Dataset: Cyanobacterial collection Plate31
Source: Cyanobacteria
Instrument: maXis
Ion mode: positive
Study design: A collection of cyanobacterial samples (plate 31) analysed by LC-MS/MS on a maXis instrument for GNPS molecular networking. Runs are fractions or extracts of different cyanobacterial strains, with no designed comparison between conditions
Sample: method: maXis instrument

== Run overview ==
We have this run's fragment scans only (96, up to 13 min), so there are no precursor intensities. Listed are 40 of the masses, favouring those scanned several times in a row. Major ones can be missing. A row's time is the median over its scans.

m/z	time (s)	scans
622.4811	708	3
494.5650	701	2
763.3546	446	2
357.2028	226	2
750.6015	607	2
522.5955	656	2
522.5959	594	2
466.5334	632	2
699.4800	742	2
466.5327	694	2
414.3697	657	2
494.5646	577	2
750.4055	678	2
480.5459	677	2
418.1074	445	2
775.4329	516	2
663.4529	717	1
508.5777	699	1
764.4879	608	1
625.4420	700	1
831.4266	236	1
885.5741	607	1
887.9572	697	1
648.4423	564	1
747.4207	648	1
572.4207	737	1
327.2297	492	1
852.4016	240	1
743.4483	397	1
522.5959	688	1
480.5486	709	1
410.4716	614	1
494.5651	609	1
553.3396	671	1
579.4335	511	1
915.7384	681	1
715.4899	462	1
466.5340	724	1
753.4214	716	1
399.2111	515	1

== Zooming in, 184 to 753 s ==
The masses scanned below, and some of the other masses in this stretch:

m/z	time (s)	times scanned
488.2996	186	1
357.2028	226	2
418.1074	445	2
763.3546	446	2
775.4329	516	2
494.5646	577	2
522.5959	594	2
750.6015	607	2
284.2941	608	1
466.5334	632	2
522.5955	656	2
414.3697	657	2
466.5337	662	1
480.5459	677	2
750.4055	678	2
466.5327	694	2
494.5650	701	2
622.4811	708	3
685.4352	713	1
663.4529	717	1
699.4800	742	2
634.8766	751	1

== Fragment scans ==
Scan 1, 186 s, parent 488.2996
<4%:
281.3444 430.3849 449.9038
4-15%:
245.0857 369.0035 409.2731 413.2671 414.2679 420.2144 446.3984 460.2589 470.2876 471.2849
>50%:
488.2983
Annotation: Best ion formula, uncertain: C26H43NNaO6+. A better scan would help confirm this.

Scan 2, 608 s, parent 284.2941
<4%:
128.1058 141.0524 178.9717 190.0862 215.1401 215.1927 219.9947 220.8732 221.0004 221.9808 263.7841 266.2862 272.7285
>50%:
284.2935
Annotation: Best ion formula, uncertain: C18H38NO+.

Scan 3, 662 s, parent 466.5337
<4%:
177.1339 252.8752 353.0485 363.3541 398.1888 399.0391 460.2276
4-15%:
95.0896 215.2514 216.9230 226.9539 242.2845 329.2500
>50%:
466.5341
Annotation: Best ion formula, uncertain: C32H68N+.

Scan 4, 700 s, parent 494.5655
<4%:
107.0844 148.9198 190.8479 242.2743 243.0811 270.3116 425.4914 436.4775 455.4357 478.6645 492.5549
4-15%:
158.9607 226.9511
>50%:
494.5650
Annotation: Best ion formula, uncertain: C34H72N+. A better scan would help confirm this.

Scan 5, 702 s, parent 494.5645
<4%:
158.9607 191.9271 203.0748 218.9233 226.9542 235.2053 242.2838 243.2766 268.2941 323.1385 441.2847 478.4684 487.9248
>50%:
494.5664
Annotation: Best ion formula, uncertain: C34H72N+. A better scan would help confirm this.

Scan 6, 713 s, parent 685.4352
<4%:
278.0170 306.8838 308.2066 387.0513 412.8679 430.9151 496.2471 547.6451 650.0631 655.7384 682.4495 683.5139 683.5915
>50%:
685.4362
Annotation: The ion is C42H63NaO4P+. Another ion of the same compound would help confirm this.

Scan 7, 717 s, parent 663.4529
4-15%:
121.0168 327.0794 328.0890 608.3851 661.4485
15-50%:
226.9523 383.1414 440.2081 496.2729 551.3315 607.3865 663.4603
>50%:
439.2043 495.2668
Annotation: Likely Tris(2,4-di-tert-butylphenyl)phosphate, CC(C)(C)c1ccc(OP(=O)(Oc2ccc(C(C)(C)C)cc2C(C)(C)C)Oc2ccc(C(C)(C)C)cc2C(C)(C)C)c(C(C)(C)C)c1 (C42H63O4P, [M+H]+). Confidence 0.79. Likely class: Organic phosphoric acids and derivatives.
Fragment ions: 383.1414 = C22H24O4P+; 439.2043 = C26H32O4P+; 495.2668 = C30H40O4P+; 551.3315 = C34H48O4P+; 607.3865 = C38H56O4P+ loss of C4H8; 663.4603 = C42H64O4P+ precursor
Structure candidates for C42H63O4P [M+H]+, most likely first: Tris(2,4-di-tert-butylphenyl)phosphate, CC(C)(C)c1ccc(OP(=O)(Oc2ccc(C(C)(C)C)cc2C(C)(C)C)Oc2ccc(C(C)(C)C)cc2C(C)(C)C)c(C(C)(C)C)c1, p=79%; not listed, p=21%

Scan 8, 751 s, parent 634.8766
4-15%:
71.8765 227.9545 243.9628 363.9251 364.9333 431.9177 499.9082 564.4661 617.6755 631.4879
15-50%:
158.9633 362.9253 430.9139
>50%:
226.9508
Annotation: Likely salt cluster ion. Confidence 0.65.

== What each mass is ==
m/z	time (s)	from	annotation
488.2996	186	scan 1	tentatively C26H43NNaO6+
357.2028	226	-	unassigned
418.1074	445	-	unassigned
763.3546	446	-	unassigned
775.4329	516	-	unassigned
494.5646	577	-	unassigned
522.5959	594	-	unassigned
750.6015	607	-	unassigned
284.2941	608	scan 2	tentatively C18H38NO+
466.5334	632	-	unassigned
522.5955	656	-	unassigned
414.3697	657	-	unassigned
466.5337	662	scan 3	tentatively C32H68N+
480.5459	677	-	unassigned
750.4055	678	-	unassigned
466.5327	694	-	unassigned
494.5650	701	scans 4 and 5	tentatively C34H72N+
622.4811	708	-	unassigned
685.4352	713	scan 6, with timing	probably [M+Na]+ of the molecule that gives 663.4529 (likely Tris(2,4-di-tert-butylphenyl)phosphate), usually a lab contaminant
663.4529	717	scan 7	likely Tris(2,4-di-tert-butylphenyl)phosphate, C42H63O4P [M+H]+, usually a lab contaminant
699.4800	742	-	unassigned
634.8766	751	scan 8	probably a salt cluster ion

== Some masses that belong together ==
- At 717 s, 2 masses probably come from one molecule, likely Tris(2,4-di-tert-butylphenyl)phosphate (C42H63O4P), usually a lab contaminant: 663.4529 [M+H]+ and 685.4352 [M+Na]+.